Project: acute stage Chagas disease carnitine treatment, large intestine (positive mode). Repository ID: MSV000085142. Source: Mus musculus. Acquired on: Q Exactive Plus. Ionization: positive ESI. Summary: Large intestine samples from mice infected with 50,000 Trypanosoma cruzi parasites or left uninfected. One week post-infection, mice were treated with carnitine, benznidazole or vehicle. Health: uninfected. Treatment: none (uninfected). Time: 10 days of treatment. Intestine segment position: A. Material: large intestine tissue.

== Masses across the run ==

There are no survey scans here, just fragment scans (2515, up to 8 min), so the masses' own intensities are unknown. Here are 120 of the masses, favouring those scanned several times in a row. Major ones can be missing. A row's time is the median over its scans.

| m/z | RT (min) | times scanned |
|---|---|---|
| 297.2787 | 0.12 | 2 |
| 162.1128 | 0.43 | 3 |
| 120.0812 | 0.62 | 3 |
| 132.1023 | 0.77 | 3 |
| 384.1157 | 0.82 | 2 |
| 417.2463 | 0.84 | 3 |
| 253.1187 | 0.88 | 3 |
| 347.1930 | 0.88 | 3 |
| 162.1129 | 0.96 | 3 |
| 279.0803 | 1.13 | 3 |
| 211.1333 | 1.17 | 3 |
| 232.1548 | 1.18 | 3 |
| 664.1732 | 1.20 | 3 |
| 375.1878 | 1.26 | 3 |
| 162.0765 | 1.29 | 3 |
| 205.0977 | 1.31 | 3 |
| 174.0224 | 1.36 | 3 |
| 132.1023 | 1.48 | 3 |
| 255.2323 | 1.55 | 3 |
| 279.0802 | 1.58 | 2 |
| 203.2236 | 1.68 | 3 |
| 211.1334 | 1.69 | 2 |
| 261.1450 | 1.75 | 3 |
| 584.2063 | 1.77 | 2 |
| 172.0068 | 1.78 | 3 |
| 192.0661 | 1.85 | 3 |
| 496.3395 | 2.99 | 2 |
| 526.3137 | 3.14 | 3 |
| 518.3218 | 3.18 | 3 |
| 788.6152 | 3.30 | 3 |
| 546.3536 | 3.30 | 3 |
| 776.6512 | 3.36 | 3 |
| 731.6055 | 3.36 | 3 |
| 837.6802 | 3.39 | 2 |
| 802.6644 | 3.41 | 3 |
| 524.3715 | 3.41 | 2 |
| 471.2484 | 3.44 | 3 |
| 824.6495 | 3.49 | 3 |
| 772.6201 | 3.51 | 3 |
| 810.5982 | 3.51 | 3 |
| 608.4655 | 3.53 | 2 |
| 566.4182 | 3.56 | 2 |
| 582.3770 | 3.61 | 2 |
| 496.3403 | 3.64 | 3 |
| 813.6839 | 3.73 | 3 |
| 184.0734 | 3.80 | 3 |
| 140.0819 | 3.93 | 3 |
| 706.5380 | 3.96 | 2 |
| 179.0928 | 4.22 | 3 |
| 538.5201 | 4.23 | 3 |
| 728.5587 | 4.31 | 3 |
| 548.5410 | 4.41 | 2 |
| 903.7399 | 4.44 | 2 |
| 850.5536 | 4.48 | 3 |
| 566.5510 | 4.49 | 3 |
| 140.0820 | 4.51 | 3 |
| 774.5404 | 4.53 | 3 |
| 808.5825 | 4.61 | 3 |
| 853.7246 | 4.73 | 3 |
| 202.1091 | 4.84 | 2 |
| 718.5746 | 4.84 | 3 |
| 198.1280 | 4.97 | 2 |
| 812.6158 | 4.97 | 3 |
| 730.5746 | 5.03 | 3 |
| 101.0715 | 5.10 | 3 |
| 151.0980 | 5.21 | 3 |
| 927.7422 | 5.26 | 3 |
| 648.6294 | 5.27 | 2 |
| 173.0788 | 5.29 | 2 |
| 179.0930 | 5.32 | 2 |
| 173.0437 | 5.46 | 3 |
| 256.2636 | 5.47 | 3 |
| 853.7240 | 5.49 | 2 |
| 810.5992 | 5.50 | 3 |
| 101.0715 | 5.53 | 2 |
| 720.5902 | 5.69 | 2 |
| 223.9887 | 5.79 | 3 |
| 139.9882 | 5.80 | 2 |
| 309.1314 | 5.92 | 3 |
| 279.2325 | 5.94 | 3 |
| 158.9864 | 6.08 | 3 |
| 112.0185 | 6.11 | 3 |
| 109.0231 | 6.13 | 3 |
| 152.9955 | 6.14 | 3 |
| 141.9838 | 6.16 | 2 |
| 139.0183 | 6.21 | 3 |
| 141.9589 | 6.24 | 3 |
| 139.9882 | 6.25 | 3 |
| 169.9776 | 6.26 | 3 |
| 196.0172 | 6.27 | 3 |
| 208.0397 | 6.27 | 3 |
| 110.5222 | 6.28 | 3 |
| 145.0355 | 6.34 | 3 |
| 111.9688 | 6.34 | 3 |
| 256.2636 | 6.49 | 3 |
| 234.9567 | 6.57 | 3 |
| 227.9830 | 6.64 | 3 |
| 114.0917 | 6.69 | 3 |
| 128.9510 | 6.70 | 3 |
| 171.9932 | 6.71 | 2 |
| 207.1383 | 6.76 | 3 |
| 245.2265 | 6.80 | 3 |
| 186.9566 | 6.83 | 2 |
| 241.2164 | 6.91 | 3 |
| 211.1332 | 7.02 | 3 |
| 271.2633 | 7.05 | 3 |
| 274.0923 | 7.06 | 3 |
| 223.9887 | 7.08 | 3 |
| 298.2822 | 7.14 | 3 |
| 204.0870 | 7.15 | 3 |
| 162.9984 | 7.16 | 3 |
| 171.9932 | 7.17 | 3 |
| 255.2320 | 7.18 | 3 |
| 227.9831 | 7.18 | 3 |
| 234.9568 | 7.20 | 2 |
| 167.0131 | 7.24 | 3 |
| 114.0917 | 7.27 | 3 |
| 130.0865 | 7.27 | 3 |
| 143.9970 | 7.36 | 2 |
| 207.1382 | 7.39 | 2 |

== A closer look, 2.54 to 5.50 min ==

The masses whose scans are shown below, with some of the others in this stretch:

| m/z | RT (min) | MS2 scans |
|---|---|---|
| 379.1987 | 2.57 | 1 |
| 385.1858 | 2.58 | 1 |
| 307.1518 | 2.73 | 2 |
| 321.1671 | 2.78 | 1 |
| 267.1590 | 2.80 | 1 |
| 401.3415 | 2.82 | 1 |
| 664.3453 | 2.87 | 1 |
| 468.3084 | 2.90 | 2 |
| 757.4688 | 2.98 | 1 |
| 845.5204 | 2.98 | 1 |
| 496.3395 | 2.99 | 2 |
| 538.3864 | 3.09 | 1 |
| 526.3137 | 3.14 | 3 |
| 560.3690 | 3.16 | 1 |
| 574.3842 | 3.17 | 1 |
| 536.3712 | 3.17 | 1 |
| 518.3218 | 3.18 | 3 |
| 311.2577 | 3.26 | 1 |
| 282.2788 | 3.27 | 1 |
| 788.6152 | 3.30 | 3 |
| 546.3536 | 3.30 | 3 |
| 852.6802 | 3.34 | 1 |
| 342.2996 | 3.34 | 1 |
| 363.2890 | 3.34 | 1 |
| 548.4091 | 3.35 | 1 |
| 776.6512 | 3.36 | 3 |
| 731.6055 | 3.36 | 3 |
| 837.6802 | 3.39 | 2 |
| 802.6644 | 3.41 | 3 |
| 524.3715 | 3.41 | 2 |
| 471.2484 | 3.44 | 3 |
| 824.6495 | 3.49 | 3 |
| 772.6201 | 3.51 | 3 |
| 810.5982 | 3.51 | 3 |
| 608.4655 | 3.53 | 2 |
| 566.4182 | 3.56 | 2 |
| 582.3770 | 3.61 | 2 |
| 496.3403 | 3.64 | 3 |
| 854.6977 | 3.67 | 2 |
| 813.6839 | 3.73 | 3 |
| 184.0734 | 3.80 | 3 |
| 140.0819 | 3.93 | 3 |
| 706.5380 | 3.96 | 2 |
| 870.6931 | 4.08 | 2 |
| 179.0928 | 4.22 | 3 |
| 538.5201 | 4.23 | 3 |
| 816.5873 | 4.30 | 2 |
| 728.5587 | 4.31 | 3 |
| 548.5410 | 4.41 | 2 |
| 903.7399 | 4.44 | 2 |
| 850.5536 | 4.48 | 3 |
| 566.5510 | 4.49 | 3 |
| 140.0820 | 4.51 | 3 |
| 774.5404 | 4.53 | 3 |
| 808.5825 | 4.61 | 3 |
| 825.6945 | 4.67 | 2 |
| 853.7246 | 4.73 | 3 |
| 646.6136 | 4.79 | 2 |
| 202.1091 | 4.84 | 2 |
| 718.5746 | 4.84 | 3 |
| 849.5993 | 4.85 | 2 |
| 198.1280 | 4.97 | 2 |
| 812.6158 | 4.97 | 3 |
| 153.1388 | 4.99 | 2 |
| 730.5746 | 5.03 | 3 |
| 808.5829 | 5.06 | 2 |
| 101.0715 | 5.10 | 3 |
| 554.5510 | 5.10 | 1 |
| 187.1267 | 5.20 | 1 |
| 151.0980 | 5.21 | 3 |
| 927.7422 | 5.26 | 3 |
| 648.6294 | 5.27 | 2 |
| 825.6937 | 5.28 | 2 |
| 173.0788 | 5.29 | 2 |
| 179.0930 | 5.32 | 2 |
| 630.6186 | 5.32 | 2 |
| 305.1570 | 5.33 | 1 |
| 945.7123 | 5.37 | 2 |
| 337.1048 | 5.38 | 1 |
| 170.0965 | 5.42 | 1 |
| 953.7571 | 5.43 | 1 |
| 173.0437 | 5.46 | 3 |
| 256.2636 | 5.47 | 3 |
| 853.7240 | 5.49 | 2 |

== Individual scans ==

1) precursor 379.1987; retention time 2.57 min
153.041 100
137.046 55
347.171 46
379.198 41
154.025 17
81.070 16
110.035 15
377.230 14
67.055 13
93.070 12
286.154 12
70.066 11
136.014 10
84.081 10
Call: Tentative formulas, best first: C18H27N4O5+ 0.15. Small ions: 93.070 C7H9+, 84.081 C5H10N+, 81.070 C6H9+, 70.066 C4H8N+, 67.055 C5H7+.

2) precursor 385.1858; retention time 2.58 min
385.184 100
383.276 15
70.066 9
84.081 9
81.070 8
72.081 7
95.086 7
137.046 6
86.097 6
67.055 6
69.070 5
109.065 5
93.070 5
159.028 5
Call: Small ions: 95.086 C7H11+, 93.070 C7H9+, 86.097 C5H12N+, 84.081 C5H10N+, 81.070 C6H9+, 72.081 C4H10N+, 70.066 C4H8N+, 69.070 C5H9+, 67.055 C5H7+. Commonly read as 86.097 (leucine or isoleucine immonium), 84.081 (lysine or pipecolate immonium), 70.066 (proline immonium), though other structures fit.

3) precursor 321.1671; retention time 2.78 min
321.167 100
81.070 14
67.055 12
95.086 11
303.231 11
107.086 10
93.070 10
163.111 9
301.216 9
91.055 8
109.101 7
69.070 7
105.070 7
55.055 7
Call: Small ions: 109.101 C8H13+, 107.086 C8H11+, 105.070 C8H9+, 95.086 C7H11+, 93.070 C7H9+, 91.055 C7H7+, 81.070 C6H9+, 69.070 C5H9+, 67.055 C5H7+, 55.055 C4H7+. Commonly read as 91.055 (benzyl or tropylium), though other structures fit.

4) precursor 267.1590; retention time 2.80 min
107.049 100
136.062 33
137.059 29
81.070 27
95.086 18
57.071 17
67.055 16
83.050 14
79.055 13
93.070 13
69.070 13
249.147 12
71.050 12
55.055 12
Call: Ion C15H23O4+, likely [M+H]+ of C15H22O4; structure open.
Fragment ions: 55.055 C4H7+; 57.071 C4H9+; 67.055 C5H7+; 69.070 C5H9+; 71.050 C4H7O+; 79.055 C6H7+; 81.070 C6H9+; 83.050 C5H7O+; 93.070 C7H9+; 95.086 C7H11+; 107.049 C7H7O+; 137.059 C8H9O2+

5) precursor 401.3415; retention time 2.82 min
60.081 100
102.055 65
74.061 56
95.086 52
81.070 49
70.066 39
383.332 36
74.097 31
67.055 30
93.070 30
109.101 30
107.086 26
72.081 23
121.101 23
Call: Mass differences fit H2O to 383.332. Small ions: 121.101 C9H13+, 109.101 C8H13+, 107.086 C8H11+, 102.055 C4H8NO2+, 95.086 C7H11+, 93.070 C7H9+, 81.070 C6H9+, 74.097 C4H12N+, 74.061 C3H8NO+, 72.081 C4H10N+, 70.066 C4H8N+, 67.055 C5H7+, 60.081 C3H10N+. Commonly read as 70.066 (proline immonium), though other structures fit.

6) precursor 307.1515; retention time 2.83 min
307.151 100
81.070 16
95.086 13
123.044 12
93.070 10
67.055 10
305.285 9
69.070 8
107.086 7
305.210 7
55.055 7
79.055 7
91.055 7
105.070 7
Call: Small ions: 107.086 C8H11+, 105.070 C8H9+, 95.086 C7H11+, 93.070 C7H9+, 91.055 C7H7+, 81.070 C6H9+, 79.055 C6H7+, 69.070 C5H9+, 67.055 C5H7+, 55.055 C4H7+. Commonly read as 91.055 (benzyl or tropylium), though other structures fit.

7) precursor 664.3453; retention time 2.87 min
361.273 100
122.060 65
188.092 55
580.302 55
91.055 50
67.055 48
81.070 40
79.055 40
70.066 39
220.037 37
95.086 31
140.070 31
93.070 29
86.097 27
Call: Ion C31H55NO12P+, likely [M+H]+ of C31H54NO12P; structure open.
Fragment ions: 67.055 C5H7+; 70.066 C4H8N+; 79.055 C6H7+; 81.070 C6H9+; 86.097 C5H12N+; 91.055 C7H7+; 93.070 C7H9+; 95.086 C7H11+; 122.060 C7H8NO+; 140.070 C7H10NO2+; 188.092 C8H14NO4+; 220.037 C7H11NO5P+; 361.273 C23H37O3+
Chance of each structure for C31H54NO12P [M+H]+: CCCCCC=CCC=CCC=CCC=CCCCC(=O)OC(CO)COP(=O)(O)OCCNCC1(O)OCC(O)C(O)C1O (in silico): 14%; CCCCCC=CCC=CCC=CCC=CCCCC(=O)OCC(O)COP(=O)(O)OCCNCC1(O)OCC(O)C(O)C1O (in silico): 8%; something else: 78%

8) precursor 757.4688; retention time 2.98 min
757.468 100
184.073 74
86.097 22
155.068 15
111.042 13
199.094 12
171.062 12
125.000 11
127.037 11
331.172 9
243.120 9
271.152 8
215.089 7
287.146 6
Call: Small ions: 86.097 C5H12N+.

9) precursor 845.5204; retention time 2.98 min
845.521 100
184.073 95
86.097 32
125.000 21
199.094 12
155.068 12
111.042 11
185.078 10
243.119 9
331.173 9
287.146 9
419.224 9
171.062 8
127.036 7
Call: Small ions: 86.097 C5H12N+.

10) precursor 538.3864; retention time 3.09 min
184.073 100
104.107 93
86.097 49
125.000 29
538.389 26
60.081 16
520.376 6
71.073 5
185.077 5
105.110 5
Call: [M+H]+ of LPC 19:0, C27H56NO7P (rule-based lipid annotation).
Fragment ions: 60.081 C3H10N+; 86.097 C5H12N+; 104.107 C5H14NO+; 125.000 C2H6O4P+; 184.073 C5H15NO4P+; 520.376 C27H55NO6P+ loss of H2O; 538.389 C27H57NO7P+ precursor

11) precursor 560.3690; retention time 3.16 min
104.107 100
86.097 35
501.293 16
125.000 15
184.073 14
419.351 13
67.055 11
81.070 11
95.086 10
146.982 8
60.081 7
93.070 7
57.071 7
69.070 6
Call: Elutes with scan 10, and the two masses fit one molecule, C27H56NO7P, as [M+H]+ there and [M+Na]+ here. The ion is then C27H56NNaO7P+.
Fragment ions: 57.071 C4H9+; 60.081 C3H10N+; 67.055 C5H7+; 69.070 C5H9+; 81.070 C6H9+; 86.097 C5H12N+; 93.070 C7H9+; 95.086 C7H11+; 104.107 C5H14NO+; 146.982 C2H5NaO4P+

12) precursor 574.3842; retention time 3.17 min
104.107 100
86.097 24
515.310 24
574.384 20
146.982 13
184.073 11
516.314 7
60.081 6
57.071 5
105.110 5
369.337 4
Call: Ion C28H58NNaO7P+, likely [M+Na]+ of C28H58NO7P; structure open. Likely class: Glycerophospholipids.
Fragment ions: 57.071 C4H9+; 60.081 C3H10N+; 86.097 C5H12N+; 104.107 C5H14NO+; 146.982 C2H5NaO4P+; 369.337 C23H45O3+; 515.310 C25H49NaO7P+ loss of C3H9N; 574.384 C28H58NNaO7P+ precursor

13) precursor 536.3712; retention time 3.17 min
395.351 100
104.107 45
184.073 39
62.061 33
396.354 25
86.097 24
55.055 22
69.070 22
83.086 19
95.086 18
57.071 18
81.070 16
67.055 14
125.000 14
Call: Composition C27H55NO7P+; not identified further.
Fragment ions: 55.055 C4H7+; 57.071 C4H9+; 62.061 C2H8NO+; 67.055 C5H7+; 69.070 C5H9+; 81.070 C6H9+; 83.086 C6H11+; 86.097 C5H12N+; 95.086 C7H11+; 104.107 C5H14NO+; 125.000 C2H6O4P+; 184.073 C5H15NO4P+; 395.351 C25H47O3+

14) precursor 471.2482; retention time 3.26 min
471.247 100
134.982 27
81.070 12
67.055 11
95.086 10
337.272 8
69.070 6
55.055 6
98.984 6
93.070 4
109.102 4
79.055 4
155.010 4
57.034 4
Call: Ion C22H41NaO7P+, likely [M+Na]+ of C22H41O7P; structure open. Likely class: Glycerophospholipids.
Fragment ions: 55.055 C4H7+; 57.034 C3H5O+; 67.055 C5H7+; 69.070 C5H9+; 79.055 C6H7+; 81.070 C6H9+; 93.070 C7H9+; 95.086 C7H11+; 109.102 C8H13+; 134.982 CH5NaO4P+; 337.272 C19H38NaO3+; 471.247 C22H41NaO7P+ precursor
Chance of each structure for C22H41O7P [M+Na]+: CCCCCC=CCC=CCCCCCCCC(=O)OCC(O)COP(=O)(O)OC: 43%; CCCCCC=CCC=CCCCCCCCC(=O)OC(CO)COP(=O)(O)OC (in silico): 5%; something else: 52%

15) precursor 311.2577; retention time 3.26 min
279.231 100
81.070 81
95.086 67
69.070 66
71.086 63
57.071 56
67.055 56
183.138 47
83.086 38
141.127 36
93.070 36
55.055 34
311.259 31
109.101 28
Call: Composition C19H35O3+; not identified further.
Fragment ions: 55.055 C4H7+; 57.071 C4H9+; 67.055 C5H7+; 69.070 C5H9+; 71.086 C5H11+; 81.070 C6H9+; 83.086 C6H11+; 93.070 C7H9+; 95.086 C7H11+; 109.101 C8H13+; 141.127 C9H17O+; 183.138 C11H19O2+; 279.231 C18H31O2+ loss of CH4O; 311.259 C19H35O3+ precursor

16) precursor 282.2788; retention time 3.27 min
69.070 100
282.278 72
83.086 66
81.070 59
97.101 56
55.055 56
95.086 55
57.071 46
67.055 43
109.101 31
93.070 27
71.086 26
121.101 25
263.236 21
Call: Composition C18H36NO+; not identified further. May be an in-source fragment.
Fragment ions: 55.055 C4H7+; 57.071 C4H9+; 67.055 C5H7+; 69.070 C5H9+; 71.086 C5H11+; 81.070 C6H9+; 83.086 C6H11+; 93.070 C7H9+; 95.086 C7H11+; 97.101 C7H13+; 109.101 C8H13+; 121.101 C9H13+; 282.278 C18H36NO+ precursor

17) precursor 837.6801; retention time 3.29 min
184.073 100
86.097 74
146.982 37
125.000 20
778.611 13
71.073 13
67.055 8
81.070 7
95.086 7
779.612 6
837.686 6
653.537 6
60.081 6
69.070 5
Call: Composition C47H95N2NaO6P+; not identified further. Another ion of the same compound would help confirm this.
Fragment ions: 60.081 C3H10N+; 67.055 C5H7+; 69.070 C5H9+; 81.070 C6H9+; 86.097 C5H12N+; 95.086 C7H11+; 146.982 C2H5NaO4P+; 778.611 C44H86NNaO6P+ loss of C3H9N; 837.686 C47H95N2NaO6P+ precursor

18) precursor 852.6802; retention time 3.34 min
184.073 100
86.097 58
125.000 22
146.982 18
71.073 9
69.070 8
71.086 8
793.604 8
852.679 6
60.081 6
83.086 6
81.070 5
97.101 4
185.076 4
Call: Tentatively the lipid PC O-42:4 (C50H94NO7P, [M+H]+).
Fragment ions: 60.081 C3H10N+; 69.070 C5H9+; 71.086 C5H11+; 81.070 C6H9+; 83.086 C6H11+; 86.097 C5H12N+; 97.101 C7H13+; 125.000 C2H6O4P+; 184.073 C5H15NO4P+; 852.679 C50H95NO7P+ precursor

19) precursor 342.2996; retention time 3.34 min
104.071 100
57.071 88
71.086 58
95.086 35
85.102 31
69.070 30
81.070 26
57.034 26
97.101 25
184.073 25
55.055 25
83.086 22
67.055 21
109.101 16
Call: Ion C20H40NO3+, likely [M+H]+ of C20H39NO3; structure open.
Fragment ions: 55.055 C4H7+; 57.034 C3H5O+; 57.071 C4H9+; 67.055 C5H7+; 69.070 C5H9+; 71.086 C5H11+; 81.070 C6H9+; 83.086 C6H11+; 85.102 C6H13+; 95.086 C7H11+; 97.101 C7H13+; 104.071 C4H10NO2+; 109.101 C8H13+

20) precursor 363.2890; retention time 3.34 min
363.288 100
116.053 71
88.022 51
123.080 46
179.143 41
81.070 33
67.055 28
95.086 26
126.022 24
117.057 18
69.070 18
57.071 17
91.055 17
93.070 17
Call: Composition C23H39O3+; not identified further. A better scan would help confirm this.
Fragment ions: 57.071 C4H9+; 67.055 C5H7+; 69.070 C5H9+; 81.070 C6H9+; 91.055 C7H7+; 93.070 C7H9+; 95.086 C7H11+; 123.080 C8H11O+; 179.143 C12H19O+; 363.288 C23H39O3+ precursor
Chance of each structure for C23H38O3 [M+H]+: methyl 11-(3,4-dimethyl-5-pentylfuran-2-yl)undec-10-enoate, CCCCCc1oc(C=CCCCCCCCCC(=O)OC)c(C)c1C: 26%; something else: 74%

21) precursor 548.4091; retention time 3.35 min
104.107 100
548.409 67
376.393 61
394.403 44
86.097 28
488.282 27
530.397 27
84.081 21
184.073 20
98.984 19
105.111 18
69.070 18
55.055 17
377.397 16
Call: Ion C29H59NO6P+, likely [M+H]+ of C29H58NO6P; structure open.
Fragment ions: 55.055 C4H7+; 69.070 C5H9+; 84.081 C5H10N+; 86.097 C5H12N+; 98.984 H4O4P+; 104.107 C5H14NO+; 184.073 C5H15NO4P+; 376.393 C26H50N+; 394.403 C26H52NO+; 530.397 C29H57NO5P+ loss of H2O; 548.409 C29H59NO6P+ precursor

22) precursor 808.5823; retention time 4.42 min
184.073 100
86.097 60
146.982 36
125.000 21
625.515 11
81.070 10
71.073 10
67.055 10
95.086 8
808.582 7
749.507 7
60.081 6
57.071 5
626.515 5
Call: Best ion formula, uncertain: C44H84NNaO8P+.
Fragment ions: 57.071 C4H9+; 60.081 C3H10N+; 67.055 C5H7+; 81.070 C6H9+; 86.097 C5H12N+; 95.086 C7H11+; 146.982 C2H5NaO4P+; 749.507 C41H75NaO8P+ loss of C3H9N; 808.582 C44H84NNaO8P+ precursor

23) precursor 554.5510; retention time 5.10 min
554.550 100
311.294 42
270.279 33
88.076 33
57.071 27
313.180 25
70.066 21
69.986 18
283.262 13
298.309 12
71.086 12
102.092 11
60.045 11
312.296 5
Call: Best ion formula, uncertain: C35H72NO3+.
Fragment ions: 57.071 C4H9+; 60.045 C2H6NO+; 70.066 C4H8N+; 71.086 C5H11+; 88.076 C4H10NO+; 102.092 C5H12NO+; 270.279 C17H36NO+; 311.294 C20H39O2+; 554.550 C35H72NO3+ precursor

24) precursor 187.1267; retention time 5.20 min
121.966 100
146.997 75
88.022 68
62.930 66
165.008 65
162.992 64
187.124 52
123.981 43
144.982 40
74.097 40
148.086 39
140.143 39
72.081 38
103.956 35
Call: Small ions: 140.143 C9H18N+, 74.097 C4H12N+, 72.081 C4H10N+.

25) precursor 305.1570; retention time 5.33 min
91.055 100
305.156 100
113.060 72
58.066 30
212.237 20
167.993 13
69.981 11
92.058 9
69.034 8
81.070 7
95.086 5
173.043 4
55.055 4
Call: Small ions: 91.055 C7H7+, 81.070 C6H9+, 69.034 C4H5O+, 58.066 C3H8N+. Commonly read as 91.055 (benzyl or tropylium), though other structures fit.

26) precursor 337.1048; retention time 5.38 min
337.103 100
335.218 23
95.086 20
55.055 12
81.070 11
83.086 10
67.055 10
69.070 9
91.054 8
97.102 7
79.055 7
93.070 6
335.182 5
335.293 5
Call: Ion C18H18NaO5+, likely [M+Na]+ of C18H18O5; structure open. A better scan would help confirm this.
Fragment ions: 55.055 C4H7+; 67.055 C5H7+; 69.070 C5H9+; 79.055 C6H7+; 81.070 C6H9+; 83.086 C6H11+; 91.054 C7H7+; 93.070 C7H9+; 95.086 C7H11+; 97.102 C7H13+; 337.103 C18H18NaO5+ precursor

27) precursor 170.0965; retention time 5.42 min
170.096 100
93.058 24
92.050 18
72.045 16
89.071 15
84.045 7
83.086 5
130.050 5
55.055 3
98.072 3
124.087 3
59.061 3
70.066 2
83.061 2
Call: Composition C12H12N+; not identified further.

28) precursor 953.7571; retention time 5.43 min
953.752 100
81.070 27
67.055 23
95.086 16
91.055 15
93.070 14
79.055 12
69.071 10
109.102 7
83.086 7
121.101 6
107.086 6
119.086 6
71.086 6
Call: Small ions: 121.101 C9H13+, 119.086 C9H11+, 109.102 C8H13+, 107.086 C8H11+, 95.086 C7H11+, 93.070 C7H9+, 91.055 C7H7+, 83.086 C6H11+, 81.070 C6H9+, 79.055 C6H7+, 71.086 C5H11+, 69.071 C5H9+, 67.055 C5H7+. Commonly read as 91.055 (benzyl or tropylium), though other structures fit.

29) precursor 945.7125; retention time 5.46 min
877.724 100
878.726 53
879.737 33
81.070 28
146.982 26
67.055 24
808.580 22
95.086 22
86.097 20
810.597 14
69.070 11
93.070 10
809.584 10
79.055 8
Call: Small ions: 95.086 C7H11+, 93.070 C7H9+, 86.097 C5H12N+, 81.070 C6H9+, 79.055 C6H7+, 69.070 C5H9+, 67.055 C5H7+.

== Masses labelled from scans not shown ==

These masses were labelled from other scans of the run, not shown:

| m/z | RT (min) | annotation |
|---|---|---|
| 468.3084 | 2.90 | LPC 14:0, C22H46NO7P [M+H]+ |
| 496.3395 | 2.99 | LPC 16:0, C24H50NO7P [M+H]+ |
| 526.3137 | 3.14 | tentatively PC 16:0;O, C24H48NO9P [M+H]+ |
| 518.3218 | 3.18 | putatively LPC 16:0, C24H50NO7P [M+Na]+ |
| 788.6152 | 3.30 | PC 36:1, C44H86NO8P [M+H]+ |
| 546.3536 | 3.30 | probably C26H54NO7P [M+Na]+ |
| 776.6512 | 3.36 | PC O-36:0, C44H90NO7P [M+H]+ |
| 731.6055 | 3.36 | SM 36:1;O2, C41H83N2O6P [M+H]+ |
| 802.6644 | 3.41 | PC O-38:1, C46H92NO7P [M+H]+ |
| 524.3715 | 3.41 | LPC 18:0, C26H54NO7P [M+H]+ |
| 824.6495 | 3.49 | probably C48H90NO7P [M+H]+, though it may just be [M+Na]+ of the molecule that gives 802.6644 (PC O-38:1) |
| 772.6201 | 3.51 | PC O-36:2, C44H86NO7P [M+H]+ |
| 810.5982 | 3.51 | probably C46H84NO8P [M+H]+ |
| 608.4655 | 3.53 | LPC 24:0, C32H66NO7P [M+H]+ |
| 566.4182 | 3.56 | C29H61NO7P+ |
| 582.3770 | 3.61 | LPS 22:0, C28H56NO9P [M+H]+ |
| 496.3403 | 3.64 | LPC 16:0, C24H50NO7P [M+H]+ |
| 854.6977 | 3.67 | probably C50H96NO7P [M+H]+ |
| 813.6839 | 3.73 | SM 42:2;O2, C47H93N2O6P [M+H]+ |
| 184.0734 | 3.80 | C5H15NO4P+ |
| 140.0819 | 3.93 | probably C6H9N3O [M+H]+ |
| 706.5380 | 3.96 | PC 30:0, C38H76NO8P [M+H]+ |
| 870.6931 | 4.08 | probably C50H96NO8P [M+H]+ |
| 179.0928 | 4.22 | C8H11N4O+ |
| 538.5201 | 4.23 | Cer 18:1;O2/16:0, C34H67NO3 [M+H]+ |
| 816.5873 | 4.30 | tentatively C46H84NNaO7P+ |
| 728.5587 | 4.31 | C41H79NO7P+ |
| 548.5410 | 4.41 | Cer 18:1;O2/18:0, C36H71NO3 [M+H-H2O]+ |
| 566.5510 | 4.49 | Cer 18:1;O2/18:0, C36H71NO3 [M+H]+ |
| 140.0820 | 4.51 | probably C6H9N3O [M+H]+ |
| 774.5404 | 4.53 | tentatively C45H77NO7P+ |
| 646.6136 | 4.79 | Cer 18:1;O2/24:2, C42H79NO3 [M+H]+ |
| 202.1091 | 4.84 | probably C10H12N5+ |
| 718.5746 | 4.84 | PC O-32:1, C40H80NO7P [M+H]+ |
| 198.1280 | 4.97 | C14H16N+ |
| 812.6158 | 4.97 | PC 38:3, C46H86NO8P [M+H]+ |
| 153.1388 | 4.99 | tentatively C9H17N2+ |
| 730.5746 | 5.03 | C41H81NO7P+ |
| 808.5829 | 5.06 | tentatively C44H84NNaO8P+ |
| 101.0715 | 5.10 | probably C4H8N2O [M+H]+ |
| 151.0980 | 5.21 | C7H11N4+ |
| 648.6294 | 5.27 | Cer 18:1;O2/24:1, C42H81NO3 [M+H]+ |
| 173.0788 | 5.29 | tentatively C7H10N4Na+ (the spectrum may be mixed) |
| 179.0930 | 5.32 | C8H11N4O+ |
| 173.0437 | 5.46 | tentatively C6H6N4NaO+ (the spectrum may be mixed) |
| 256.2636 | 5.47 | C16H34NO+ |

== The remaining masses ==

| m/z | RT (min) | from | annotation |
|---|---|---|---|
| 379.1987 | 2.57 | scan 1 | not assigned |
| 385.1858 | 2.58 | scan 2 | not assigned |
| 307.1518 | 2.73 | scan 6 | not assigned |
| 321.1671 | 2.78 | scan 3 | not assigned |
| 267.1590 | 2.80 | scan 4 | probably C15H22O4 [M+H]+ |
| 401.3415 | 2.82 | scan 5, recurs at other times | not assigned (perhaps background, or a peak's tail) |
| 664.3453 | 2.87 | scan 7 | probably C31H54NO12P [M+H]+ |
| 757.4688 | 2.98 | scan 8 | not assigned |
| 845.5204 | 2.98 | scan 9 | not assigned |
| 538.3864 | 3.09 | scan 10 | LPC 19:0, C27H56NO7P [M+H]+ |
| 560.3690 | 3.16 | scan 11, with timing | probably [M+Na]+ of the molecule that gives 538.3864 (LPC 19:0) |
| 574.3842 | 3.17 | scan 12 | probably C28H58NO7P [M+Na]+ |
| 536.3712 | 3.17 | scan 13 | C27H55NO7P+ |
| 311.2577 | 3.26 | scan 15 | C19H35O3+ |
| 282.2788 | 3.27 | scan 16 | C18H36NO+ |
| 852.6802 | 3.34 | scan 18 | tentatively PC O-42:4, C50H94NO7P [M+H]+ |
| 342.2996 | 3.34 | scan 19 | probably C20H39NO3 [M+H]+ |
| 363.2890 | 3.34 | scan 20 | probably C23H39O3+ |
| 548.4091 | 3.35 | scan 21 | probably C29H58NO6P [M+H]+ |
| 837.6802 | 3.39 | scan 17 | probably C47H95N2NaO6P+ |
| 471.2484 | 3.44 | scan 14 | probably C22H41O7P [M+Na]+ |
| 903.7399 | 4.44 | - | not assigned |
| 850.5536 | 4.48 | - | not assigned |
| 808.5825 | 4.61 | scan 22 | tentatively C44H84NNaO8P+ |
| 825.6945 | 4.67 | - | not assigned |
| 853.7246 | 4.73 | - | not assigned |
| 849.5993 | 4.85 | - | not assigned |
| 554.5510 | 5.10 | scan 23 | tentatively C35H72NO3+ |
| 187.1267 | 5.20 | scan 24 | not assigned |
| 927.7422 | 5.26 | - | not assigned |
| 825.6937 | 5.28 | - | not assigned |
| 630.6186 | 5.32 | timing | probably [M+H-H2O]+ of the molecule that gives 648.6294 (Cer 18:1;O2/24:1) |
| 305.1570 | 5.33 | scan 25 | not assigned |
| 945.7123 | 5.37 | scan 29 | not assigned |
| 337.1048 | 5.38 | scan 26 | probably C18H18O5 [M+Na]+ |
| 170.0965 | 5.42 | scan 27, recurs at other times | probably C12H12N+ (perhaps background, or a peak's tail) |
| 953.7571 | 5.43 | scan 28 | not assigned |
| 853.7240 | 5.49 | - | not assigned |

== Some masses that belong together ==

- At 3.09 min, 2 masses probably come from one molecule, LPC 19:0 (C27H56NO7P): 538.3864 [M+H]+ and 560.3690 [M+Na]+.
- At 5.27 min, 2 masses probably come from one molecule, Cer 18:1;O2/24:1 (C42H81NO3): 648.6294 [M+H]+ and 630.6186 [M+H-H2O]+.